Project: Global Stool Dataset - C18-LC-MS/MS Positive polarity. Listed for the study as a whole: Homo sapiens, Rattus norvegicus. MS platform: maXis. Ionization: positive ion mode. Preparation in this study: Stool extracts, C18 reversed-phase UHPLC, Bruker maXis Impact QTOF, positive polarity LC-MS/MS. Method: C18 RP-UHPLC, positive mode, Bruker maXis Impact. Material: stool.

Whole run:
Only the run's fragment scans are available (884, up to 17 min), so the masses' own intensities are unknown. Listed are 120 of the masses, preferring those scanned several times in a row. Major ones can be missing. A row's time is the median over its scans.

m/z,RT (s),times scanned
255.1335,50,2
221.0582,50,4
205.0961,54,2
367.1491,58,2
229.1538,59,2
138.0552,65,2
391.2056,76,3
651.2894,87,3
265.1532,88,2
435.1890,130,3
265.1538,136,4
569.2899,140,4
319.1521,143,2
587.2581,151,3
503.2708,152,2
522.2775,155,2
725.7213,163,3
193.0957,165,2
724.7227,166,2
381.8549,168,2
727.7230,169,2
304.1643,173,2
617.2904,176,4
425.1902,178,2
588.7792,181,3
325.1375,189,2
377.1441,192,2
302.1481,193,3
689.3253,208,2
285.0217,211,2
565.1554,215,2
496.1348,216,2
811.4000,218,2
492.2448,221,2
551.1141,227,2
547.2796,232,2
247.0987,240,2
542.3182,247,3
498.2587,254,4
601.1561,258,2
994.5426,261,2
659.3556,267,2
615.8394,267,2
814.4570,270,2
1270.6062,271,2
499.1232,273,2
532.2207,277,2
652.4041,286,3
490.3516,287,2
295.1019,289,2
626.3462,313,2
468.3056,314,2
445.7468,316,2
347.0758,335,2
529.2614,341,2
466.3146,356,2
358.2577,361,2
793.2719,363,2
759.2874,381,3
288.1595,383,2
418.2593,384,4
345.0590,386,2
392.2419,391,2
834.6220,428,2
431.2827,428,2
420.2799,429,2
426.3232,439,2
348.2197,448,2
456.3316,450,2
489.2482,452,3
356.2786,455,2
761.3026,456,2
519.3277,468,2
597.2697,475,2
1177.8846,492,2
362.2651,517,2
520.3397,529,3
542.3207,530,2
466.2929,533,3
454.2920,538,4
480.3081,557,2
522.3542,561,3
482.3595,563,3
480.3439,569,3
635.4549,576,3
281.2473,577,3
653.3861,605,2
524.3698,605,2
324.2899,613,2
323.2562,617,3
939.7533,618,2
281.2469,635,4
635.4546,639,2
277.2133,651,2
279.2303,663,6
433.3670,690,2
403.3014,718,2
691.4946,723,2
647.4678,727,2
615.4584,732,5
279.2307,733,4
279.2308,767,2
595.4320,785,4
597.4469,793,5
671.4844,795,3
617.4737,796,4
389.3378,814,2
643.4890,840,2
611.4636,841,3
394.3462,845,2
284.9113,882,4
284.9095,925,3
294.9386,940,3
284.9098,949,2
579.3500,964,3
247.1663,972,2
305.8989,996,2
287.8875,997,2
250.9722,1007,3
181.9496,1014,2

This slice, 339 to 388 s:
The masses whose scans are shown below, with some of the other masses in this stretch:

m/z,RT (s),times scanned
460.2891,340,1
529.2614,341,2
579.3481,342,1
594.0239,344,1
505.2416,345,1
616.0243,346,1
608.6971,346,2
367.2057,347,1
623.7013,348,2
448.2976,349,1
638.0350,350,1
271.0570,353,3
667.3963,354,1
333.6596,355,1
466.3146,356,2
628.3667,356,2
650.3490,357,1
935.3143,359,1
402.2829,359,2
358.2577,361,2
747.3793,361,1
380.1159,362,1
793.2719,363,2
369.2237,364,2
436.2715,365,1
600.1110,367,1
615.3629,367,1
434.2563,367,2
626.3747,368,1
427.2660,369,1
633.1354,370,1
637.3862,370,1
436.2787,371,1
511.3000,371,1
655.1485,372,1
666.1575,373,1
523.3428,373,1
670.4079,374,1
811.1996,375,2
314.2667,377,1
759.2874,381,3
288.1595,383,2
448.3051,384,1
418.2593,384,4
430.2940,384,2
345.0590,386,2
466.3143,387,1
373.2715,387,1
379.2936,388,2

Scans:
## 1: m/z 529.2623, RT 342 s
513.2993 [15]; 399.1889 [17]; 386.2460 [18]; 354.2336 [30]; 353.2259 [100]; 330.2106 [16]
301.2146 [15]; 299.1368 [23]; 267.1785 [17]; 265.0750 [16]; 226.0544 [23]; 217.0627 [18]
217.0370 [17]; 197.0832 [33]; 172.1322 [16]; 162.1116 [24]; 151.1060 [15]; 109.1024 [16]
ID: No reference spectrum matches. No confident formula. Precursor loses C6H8O6 to 353.2259. Low-mass fragments fit 151.1060 C5H15N2O3+, 109.1024 C8H13+.

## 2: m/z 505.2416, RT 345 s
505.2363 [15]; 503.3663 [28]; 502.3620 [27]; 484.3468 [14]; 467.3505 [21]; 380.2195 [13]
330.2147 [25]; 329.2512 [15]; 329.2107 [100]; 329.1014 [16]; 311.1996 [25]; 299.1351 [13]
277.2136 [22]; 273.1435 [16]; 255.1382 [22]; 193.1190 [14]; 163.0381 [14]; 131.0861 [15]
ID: Tentative composition C27H37O9+. A better scan would help confirm this. (p = 0.70).
Peak assignments: 131.0861 C10H11+ | 163.0381 C9H7O3+ | 255.1382 C17H19O2+ | 277.2136 C18H29O2+ | 299.1351 C11H23O9+ | 311.1996 C21H27O2+ | 329.1014 C18H17O6+ | 329.2107 C21H29O3+ | 505.2363 C27H37O9+ precursor

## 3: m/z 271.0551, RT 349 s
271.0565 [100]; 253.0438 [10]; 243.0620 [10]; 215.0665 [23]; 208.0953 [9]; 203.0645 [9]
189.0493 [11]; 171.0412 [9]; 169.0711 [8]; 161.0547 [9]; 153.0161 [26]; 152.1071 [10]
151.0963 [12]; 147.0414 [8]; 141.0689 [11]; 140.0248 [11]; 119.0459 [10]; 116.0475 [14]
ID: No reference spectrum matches. Ranked ion formulas (unconfirmed): C10H11N2O7+, score 0.68. If right, neutral C10H10N2O7, [M+H]+. Under C10H11N2O7+: assigned ions: 253.0438 C10H9N2O6+, 243.0620 C9H11N2O6+, 215.0665 C8H11N2O5+, 189.0493 C6H9N2O5+, 171.0412 C6H7N2O4+, 153.0161 C7H5O4+, 119.0459 C3H7N2O3+, 116.0475 C8H6N+. Precursor loses H2O to 253.0438.

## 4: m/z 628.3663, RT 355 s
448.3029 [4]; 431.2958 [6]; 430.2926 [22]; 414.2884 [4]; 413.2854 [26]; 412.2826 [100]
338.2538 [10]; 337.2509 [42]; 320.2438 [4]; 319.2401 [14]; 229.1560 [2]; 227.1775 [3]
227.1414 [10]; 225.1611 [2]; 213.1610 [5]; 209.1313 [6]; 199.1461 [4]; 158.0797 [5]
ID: Ion C32H54NO11+, likely [M+H]+ of C32H53NO11; structure open. (p = 0.99). Class: Steroids and steroid derivatives.
Structure candidates for C32H53NO11 [M+H]+, most likely first: CC(CCC(=O)NCC(=O)O)C1CCC2C3C(O)CC4CC(OC5OC(CO)C(O)C(O)C5O)CCC4(C)C3CC(O)C12C (in silico) (0.18) | none of these (0.82)
Peak assignments: 158.0797 C7H12NO3+ | 209.1313 C16H17+ | 213.1610 C16H21+ | 227.1414 C16H19O+ | 319.2401 C24H31+ | 337.2509 C24H33O+ | 430.2926 C26H40NO4+

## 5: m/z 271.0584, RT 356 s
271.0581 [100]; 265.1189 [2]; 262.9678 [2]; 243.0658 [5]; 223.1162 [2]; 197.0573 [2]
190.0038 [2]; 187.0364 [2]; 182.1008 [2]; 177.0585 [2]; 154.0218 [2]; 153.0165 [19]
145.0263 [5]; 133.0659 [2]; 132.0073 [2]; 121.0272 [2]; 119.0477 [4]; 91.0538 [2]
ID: Composition C15H11O5+; not identified further. (p = 0.95).
Peak assignments: 91.0538 C7H7+ | 119.0477 C8H7O+ | 121.0272 C7H5O2+ | 145.0263 C9H5O2+ | 153.0165 C7H5O4+ | 187.0364 C11H7O3+ (C4H4O2 lost) | 197.0573 C13H9O2+ (C2H2O3 lost) | 243.0658 C14H11O4+ (CO lost) | 271.0581 C15H11O5+ precursor

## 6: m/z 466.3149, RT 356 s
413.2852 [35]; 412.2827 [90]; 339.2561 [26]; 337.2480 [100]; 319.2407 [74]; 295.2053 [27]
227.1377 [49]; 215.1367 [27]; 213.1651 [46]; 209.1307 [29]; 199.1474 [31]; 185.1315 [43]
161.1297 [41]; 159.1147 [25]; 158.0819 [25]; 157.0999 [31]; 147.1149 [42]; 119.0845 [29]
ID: Composition C26H44NO6+; not identified further. (p = 1.00).
Peak assignments: 119.0845 C9H11+ | 147.1149 C11H15+ | 157.0999 C12H13+ | 158.0819 C7H12NO3+ | 159.1147 C12H15+ | 185.1315 C14H17+ | 199.1474 C15H19+ | 209.1307 C16H17+ | 213.1651 C16H21+ | 319.2407 C24H31+ | 337.2480 C24H33O+ | 412.2827 C26H38NO3+ (3 H2O lost)

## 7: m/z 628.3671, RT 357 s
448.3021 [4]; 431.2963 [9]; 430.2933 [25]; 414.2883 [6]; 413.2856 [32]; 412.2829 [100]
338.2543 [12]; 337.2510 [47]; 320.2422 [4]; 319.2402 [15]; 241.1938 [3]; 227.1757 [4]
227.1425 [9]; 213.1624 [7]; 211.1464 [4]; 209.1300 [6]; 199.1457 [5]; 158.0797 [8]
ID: Ion C32H54NO11+, likely [M+H]+ of C32H53NO11; structure open. (p = 0.98).
Structure candidates for C32H53NO11 [M+H]+, most likely first: CC(CCC(=O)NCC(=O)O)C1CCC2C3C(O)CC4CC(OC5OC(CO)C(O)C(O)C5O)CCC4(C)C3CC(O)C12C (in silico) (0.18) | none of these (0.82)
Peak assignments: 158.0797 C7H12NO3+ | 199.1457 C15H19+ | 209.1300 C16H17+ | 211.1464 C16H19+ | 213.1624 C16H21+ | 227.1425 C16H19O+ | 319.2402 C24H31+ | 337.2510 C24H33O+ | 430.2933 C26H40NO4+

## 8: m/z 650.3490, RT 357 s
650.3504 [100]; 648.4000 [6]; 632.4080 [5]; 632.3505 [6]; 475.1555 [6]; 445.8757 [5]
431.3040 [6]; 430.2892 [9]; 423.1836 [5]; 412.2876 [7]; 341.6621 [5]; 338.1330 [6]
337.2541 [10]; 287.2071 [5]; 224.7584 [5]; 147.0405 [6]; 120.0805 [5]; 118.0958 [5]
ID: Elutes with scan 4, and together they fit one molecule, C32H53NO11, as [M+H]+ there and [M+Na]+ here. That would make the ion C32H53NNaO11+.
Peak assignments: 120.0805 C8H10N+ | 147.0405 C7H8NaO2+ | 650.3504 C32H53NNaO11+ precursor

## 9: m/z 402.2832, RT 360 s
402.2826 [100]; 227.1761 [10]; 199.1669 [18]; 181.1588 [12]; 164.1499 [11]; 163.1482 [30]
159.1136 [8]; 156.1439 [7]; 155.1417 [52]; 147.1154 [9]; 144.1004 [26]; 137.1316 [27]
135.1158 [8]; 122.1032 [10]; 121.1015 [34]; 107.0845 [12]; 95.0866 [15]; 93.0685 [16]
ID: Ion C21H40NO6+, likely [M+H]+ of C21H39NO6; structure open. (p = 0.83).
Peak assignments: 93.0685 C7H9+ | 95.0866 C7H11+ | 107.0845 C8H11+ | 121.1015 C9H13+ | 135.1158 C10H15+ | 137.1316 C10H17+ | 144.1004 C7H14NO2+ | 147.1154 C11H15+ | 155.1417 C10H19O+ | 163.1482 C12H19+ | 181.1588 C12H21O+ | 199.1669 C12H23O2+ | 402.2826 C21H40NO6+ precursor

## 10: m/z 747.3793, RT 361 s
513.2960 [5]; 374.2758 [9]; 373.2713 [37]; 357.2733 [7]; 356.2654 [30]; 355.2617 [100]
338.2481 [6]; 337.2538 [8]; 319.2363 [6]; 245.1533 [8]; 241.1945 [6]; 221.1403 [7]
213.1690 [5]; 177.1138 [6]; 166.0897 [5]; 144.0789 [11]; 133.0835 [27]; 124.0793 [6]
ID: Ion C36H59O16+, likely [M+H]+ of C36H58O16; structure open. (p = 0.90). Class: Steroids and steroid derivatives. A better scan would help confirm this.
Structure candidates for C36H58O16 [M+H]+, most likely first: CC(CCC(=O)O)C1CCC2C3C(O)CC4CC(OC5OC(C(=O)O)C(OC6OC(CO)C(O)C(O)C6O)C(O)C5O)CCC4(C)C3CC(O)C12C (in silico) (0.08) | CC(CCC(=O)O)C1CCC2C3C(O)CC4CC(OC5OC(CO)C(OC6OC(C(=O)O)C(O)C(O)C6O)C(O)C5O)CCC4(C)C3CC(O)C12C (in silico) (0.03) | none of these (0.89)
Peak assignments: 241.1945 C18H25+ | 245.1533 C16H21O2+ | 355.2617 C24H35O2+ | 373.2713 C24H37O3+

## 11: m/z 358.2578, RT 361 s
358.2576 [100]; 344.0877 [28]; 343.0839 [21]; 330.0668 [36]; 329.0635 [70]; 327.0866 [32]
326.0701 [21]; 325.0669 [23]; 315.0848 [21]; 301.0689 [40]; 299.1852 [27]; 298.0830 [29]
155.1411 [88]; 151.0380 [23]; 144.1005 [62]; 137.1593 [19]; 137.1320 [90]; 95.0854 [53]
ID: Tentative composition C19H36NO5+. A better scan would help confirm this. Some main peaks are unassigned, so the spectrum may be mixed.

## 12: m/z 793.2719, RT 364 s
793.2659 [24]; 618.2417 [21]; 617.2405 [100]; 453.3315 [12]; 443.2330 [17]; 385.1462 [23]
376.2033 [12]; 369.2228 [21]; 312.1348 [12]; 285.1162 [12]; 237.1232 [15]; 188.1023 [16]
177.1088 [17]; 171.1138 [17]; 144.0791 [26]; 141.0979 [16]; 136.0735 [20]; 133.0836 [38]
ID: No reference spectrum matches. No confident formula. Precursor loses C6H8O6 to 617.2405.

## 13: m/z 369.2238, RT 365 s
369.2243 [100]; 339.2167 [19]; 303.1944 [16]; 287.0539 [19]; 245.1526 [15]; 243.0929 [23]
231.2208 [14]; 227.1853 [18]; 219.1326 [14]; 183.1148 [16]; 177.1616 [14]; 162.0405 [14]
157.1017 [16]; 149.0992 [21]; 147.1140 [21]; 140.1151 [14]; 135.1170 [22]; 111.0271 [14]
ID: Composition C18H34NaO6+; not identified further. This ion alone may not settle the call.

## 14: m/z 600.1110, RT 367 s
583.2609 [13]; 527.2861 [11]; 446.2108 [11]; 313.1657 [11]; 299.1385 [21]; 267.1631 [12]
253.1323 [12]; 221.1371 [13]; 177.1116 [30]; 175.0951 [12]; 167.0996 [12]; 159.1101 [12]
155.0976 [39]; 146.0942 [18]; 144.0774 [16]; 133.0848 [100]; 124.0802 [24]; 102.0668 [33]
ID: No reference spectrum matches. No confident formula.

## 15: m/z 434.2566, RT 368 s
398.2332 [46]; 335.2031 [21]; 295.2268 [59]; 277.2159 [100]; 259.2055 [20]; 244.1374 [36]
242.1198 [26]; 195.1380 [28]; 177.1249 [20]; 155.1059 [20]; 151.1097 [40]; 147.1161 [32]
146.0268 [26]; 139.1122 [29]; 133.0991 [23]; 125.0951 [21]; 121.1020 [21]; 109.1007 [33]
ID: Tentative composition C21H40NO6S+. This ion alone may not settle the call. (p = 0.63).
Peak assignments: 109.1007 C8H13+ | 121.1020 C9H13+ | 125.0951 C8H13O+ | 133.0991 C10H13+ | 139.1122 C9H15O+ | 146.0268 C5H8NO2S+ | 147.1161 C11H15+ | 151.1097 C10H15O+ | 155.1059 C9H15O2+ | 177.1249 C12H17O+ | 195.1380 C12H19O2+ | 242.1198 C12H20NO2S+ | 244.1374 C12H22NO2S+ | 295.2268 C18H31O3+ | 335.2031 C20H31O2S+ | 398.2332 C21H36NO4S+ (2 H2O lost)

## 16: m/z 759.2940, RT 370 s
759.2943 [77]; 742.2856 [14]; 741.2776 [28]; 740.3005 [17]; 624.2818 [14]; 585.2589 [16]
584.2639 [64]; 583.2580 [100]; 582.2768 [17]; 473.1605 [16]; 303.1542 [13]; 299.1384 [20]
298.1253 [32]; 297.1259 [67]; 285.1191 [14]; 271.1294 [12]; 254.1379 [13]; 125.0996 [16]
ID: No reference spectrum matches. No confident formula. Precursor loses H2O to 741.2776, C6H8O6 to 583.2580.

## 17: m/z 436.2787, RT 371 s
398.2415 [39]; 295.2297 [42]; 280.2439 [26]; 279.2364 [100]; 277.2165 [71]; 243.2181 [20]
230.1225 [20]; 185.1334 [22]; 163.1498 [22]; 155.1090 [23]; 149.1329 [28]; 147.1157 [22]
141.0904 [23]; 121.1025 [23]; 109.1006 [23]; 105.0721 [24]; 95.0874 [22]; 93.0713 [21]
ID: Tentative composition C26H39NNaO3+. This ion alone may not settle the call.

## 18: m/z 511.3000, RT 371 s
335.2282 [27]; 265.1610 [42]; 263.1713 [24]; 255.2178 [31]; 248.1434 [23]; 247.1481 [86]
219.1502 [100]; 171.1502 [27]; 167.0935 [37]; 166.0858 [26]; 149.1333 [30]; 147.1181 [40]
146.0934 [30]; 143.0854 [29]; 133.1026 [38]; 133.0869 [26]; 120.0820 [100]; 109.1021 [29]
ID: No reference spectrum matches. No confident formula. Low-mass fragments fit 171.1502 C9H19N2O+, 149.1333 C11H17+, 143.0854 C11H11+, 109.1021 C8H13+.

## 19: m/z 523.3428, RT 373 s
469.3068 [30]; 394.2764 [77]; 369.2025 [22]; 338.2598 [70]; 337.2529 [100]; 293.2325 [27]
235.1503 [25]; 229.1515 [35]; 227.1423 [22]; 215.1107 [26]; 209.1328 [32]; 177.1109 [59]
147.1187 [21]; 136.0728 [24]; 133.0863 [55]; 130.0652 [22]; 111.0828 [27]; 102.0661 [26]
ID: Composition C28H47N2O7+; not identified further. A better scan would help confirm this. (p = 0.91).
Structure candidates, most likely first: Asn-CA, CC(CCC(=O)NC(CC(N)=O)C(=O)O)C1CCC2C3C(O)CC4CC(O)CCC4(C)C3CC(O)C12C as [M+H]+ (0.06) | CC(CCC(=O)ON1C(=O)CCC1=O)C1CCC2C3C(O)CC4CC(O)CCC4(C)C3CC(O)C12C as [M+NH4]+ (0.05) | CC(CCC(=O)NCC(=O)NCC(=O)O)C1CCC2C3C(O)CC4CC(O)CCC4(C)C3CC(O)C12C as [M+H]+ (0.05) | none of these (0.84)
Peak assignments: 130.0652 C9H8N+ | 209.1328 C16H17+ | 227.1423 C16H19O+ | 229.1515 C11H21N2O3+ | 293.2325 C15H33O5+ | 369.2025 C18H29N2O6+ | 469.3068 C28H41N2O4+ (3 H2O lost)

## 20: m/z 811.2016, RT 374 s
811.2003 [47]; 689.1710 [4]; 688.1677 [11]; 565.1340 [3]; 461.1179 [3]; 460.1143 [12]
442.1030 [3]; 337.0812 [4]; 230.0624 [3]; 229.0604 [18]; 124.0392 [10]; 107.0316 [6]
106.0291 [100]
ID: Likely inositol hexanicotinate, O=C(OC1C(OC(=O)c2cccnc2)C(OC(=O)c2cccnc2)C(OC(=O)c2cccnc2)C(OC(=O)c2cccnc2)C1OC(=O)c1cccnc1)c1cccnc1 (C42H30N6O12, [M+H]+). (p = 0.81). Class: Carboxylic acids and derivatives.
Structure candidates for C42H30N6O12 [M+H]+, most likely first: inositol hexanicotinate, O=C(OC1C(OC(=O)c2cccnc2)C(OC(=O)c2cccnc2)C(OC(=O)c2cccnc2)C(OC(=O)c2cccnc2)C1OC(=O)c1cccnc1)c1cccnc1 (0.81) | none of these (0.19)
Peak assignments: 106.0291 C6H4NO+ | 124.0392 C6H6NO2+ | 229.0604 C12H9N2O3+ | 811.2003 C42H31N6O12+ precursor

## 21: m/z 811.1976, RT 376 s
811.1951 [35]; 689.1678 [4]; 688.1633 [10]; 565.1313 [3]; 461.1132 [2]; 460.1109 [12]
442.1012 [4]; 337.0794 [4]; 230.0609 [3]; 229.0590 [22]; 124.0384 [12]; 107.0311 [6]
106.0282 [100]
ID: Likely inositol hexanicotinate, O=C(OC1C(OC(=O)c2cccnc2)C(OC(=O)c2cccnc2)C(OC(=O)c2cccnc2)C(OC(=O)c2cccnc2)C1OC(=O)c1cccnc1)c1cccnc1 (C42H30N6O12, [M+H]+). (p = 0.81). Class: Carboxylic acids and derivatives.
Structure candidates for C42H30N6O12 [M+H]+, most likely first: inositol hexanicotinate, O=C(OC1C(OC(=O)c2cccnc2)C(OC(=O)c2cccnc2)C(OC(=O)c2cccnc2)C(OC(=O)c2cccnc2)C1OC(=O)c1cccnc1)c1cccnc1 (0.81) | none of these (0.19)
Peak assignments: 106.0282 C6H4NO+ | 124.0384 C6H6NO2+ | 229.0590 C12H9N2O3+ | 811.1951 C42H31N6O12+ precursor

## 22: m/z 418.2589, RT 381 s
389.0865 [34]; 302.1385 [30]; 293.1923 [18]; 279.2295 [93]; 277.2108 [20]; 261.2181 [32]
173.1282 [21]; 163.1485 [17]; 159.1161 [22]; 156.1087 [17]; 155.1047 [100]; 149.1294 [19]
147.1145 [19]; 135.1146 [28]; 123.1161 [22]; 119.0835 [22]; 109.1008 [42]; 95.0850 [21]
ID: Ion C21H40NO5S+, likely [M+H]+ of C21H39NO5S; structure open. A better scan would help confirm this. (p = 0.72).
Peak assignments: 95.0850 C7H11+ | 109.1008 C8H13+ | 119.0835 C9H11+ | 123.1161 C9H15+ | 135.1146 C10H15+ | 147.1145 C11H15+ | 155.1047 C9H15O2+ | 159.1161 C12H15+ | 163.1485 C12H19+ | 261.2181 C18H29O+ | 279.2295 C18H31O2+ | 293.1923 C18H29OS+ | 302.1385 C14H24NO4S+

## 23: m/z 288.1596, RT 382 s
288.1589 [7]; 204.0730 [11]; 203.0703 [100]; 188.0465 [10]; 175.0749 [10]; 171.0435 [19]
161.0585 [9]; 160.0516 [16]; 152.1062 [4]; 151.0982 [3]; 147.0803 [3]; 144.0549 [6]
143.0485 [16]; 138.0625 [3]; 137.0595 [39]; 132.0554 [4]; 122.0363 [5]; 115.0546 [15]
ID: Composition C17H22NO3+; not identified further. (p = 1.00). Class: Phenols.
Peak assignments: 115.0546 C9H7+ | 137.0595 C8H9O2+ | 143.0485 C10H7O+ | 152.1062 C9H14NO+ | 161.0585 C10H9O2+ | 171.0435 C11H7O2+ | 175.0749 C11H11O2+ | 203.0703 C12H11O3+ (C5H11N lost) | 288.1589 C17H22NO3+ precursor

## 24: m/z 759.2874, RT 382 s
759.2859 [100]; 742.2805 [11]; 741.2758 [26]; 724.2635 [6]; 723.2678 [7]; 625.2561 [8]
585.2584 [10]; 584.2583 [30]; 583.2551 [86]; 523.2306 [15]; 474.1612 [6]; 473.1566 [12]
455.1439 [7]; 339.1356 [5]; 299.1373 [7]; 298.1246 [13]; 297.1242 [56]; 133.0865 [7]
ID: Ion C39H43N4O12+, likely [M+H]+ of C39H42N4O12; structure open. (p = 0.77). Class: Tetrapyrroles and derivatives.
Peak assignments: 133.0865 C6H13O3+ | 723.2678 C39H39N4O10+ (2 H2O lost) | 741.2758 C39H41N4O11+ (H2O lost) | 759.2859 C39H43N4O12+ precursor

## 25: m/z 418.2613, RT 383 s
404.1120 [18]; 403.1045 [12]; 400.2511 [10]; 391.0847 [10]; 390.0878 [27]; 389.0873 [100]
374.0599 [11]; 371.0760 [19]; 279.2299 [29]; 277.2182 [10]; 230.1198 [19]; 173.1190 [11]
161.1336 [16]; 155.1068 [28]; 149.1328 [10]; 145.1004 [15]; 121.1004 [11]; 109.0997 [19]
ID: Tentative composition C21H40NO5S+. A better scan would help confirm this. Some main peaks are unassigned, so the spectrum may be mixed.

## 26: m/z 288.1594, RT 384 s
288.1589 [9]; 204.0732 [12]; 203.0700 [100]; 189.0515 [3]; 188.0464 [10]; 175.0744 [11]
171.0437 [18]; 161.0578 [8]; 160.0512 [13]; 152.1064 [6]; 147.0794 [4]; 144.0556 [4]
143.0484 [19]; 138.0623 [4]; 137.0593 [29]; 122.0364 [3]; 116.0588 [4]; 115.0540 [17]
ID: Composition C17H22NO3+; not identified further. (p = 1.00). Class: Phenols.
Peak assignments: 115.0540 C9H7+ | 137.0593 C8H9O2+ | 143.0484 C10H7O+ | 152.1064 C9H14NO+ | 161.0578 C10H9O2+ | 171.0437 C11H7O2+ | 175.0744 C11H11O2+ | 203.0700 C12H11O3+ (C5H11N lost) | 288.1589 C17H22NO3+ precursor

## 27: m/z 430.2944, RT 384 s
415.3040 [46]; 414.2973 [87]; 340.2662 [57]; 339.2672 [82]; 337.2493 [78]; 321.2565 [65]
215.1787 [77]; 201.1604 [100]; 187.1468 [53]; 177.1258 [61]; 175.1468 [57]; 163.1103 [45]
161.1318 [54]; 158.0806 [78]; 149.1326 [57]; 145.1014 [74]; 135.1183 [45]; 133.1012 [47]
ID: Composition C26H40NO4+; not identified further. (p = 1.00).
Peak assignments: 133.1012 C10H13+ | 145.1014 C11H13+ | 149.1326 C11H17+ | 158.0806 C7H12NO3+ | 161.1318 C12H17+ | 163.1103 C11H15O+ | 175.1468 C13H19+ | 177.1258 C12H17O+ | 187.1468 C14H19+ | 215.1787 C16H23+ | 321.2565 C24H33+ | 337.2493 C24H33O+ (C2H7NO3 lost) | 339.2672 C24H35O+ (C2H5NO3 lost)

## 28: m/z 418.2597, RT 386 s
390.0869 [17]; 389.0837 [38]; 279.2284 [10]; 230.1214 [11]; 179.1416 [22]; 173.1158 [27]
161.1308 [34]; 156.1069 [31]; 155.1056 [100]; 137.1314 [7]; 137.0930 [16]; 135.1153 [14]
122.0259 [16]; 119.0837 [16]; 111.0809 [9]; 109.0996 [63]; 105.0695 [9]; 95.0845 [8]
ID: Ion C21H40NO5S+, likely [M+H]+ of C21H39NO5S; structure open. (p = 0.76).
Peak assignments: 95.0845 C7H11+ | 105.0695 C8H9+ | 109.0996 C8H13+ | 111.0809 C7H11O+ | 119.0837 C9H11+ | 122.0259 C3H8NO2S+ | 135.1153 C10H15+ | 137.1314 C10H17+ | 155.1056 C9H15O2+ | 161.1308 C12H17+ | 173.1158 C9H17O3+ | 179.1416 C12H19O+ | 230.1214 C11H20NO2S+ | 279.2284 C18H31O2+

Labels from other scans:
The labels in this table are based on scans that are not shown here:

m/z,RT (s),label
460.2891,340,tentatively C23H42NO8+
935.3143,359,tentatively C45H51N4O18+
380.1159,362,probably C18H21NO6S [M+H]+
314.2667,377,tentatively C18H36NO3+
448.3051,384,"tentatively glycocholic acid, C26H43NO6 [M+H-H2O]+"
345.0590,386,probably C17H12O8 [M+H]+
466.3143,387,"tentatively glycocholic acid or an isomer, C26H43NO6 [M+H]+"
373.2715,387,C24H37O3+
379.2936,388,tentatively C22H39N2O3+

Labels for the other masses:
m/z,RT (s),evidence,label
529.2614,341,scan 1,unknown
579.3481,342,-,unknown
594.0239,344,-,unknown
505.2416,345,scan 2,tentatively C27H37O9+
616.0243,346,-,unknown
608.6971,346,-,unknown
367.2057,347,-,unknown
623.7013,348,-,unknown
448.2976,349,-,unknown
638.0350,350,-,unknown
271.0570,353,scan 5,C15H11O5+
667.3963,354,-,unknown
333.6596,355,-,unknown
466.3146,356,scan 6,C26H44NO6+
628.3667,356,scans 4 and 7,probably C32H53NO11 [M+H]+
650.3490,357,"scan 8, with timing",probably [M+Na]+ of the molecule that gives 628.3667 (C32H53NO11)
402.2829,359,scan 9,probably C21H39NO6 [M+H]+
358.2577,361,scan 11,tentatively C19H36NO5+ (the spectrum may be mixed)
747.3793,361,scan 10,probably C36H58O16 [M+H]+
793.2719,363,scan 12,unknown
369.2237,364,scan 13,probably C18H34NaO6+
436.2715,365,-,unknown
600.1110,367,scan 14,unknown
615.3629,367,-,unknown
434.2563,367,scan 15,tentatively C21H40NO6S+
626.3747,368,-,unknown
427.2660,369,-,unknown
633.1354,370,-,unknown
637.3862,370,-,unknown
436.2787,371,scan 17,tentatively C26H39NNaO3+
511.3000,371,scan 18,unknown
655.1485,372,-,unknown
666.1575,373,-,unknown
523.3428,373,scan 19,probably C28H47N2O7+
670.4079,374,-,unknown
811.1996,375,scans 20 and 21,"likely inositol hexanicotinate, C42H30N6O12 [M+H]+"
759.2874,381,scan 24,probably C39H42N4O12 [M+H]+
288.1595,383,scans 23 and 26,C17H22NO3+
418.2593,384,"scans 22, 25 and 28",probably C21H39NO5S [M+H]+
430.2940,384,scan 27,C26H40NO4+

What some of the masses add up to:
- At 356 s, 2 masses probably come from one molecule, C32H53NO11: 628.3667 [M+H]+ and 650.3490 [M+Na]+.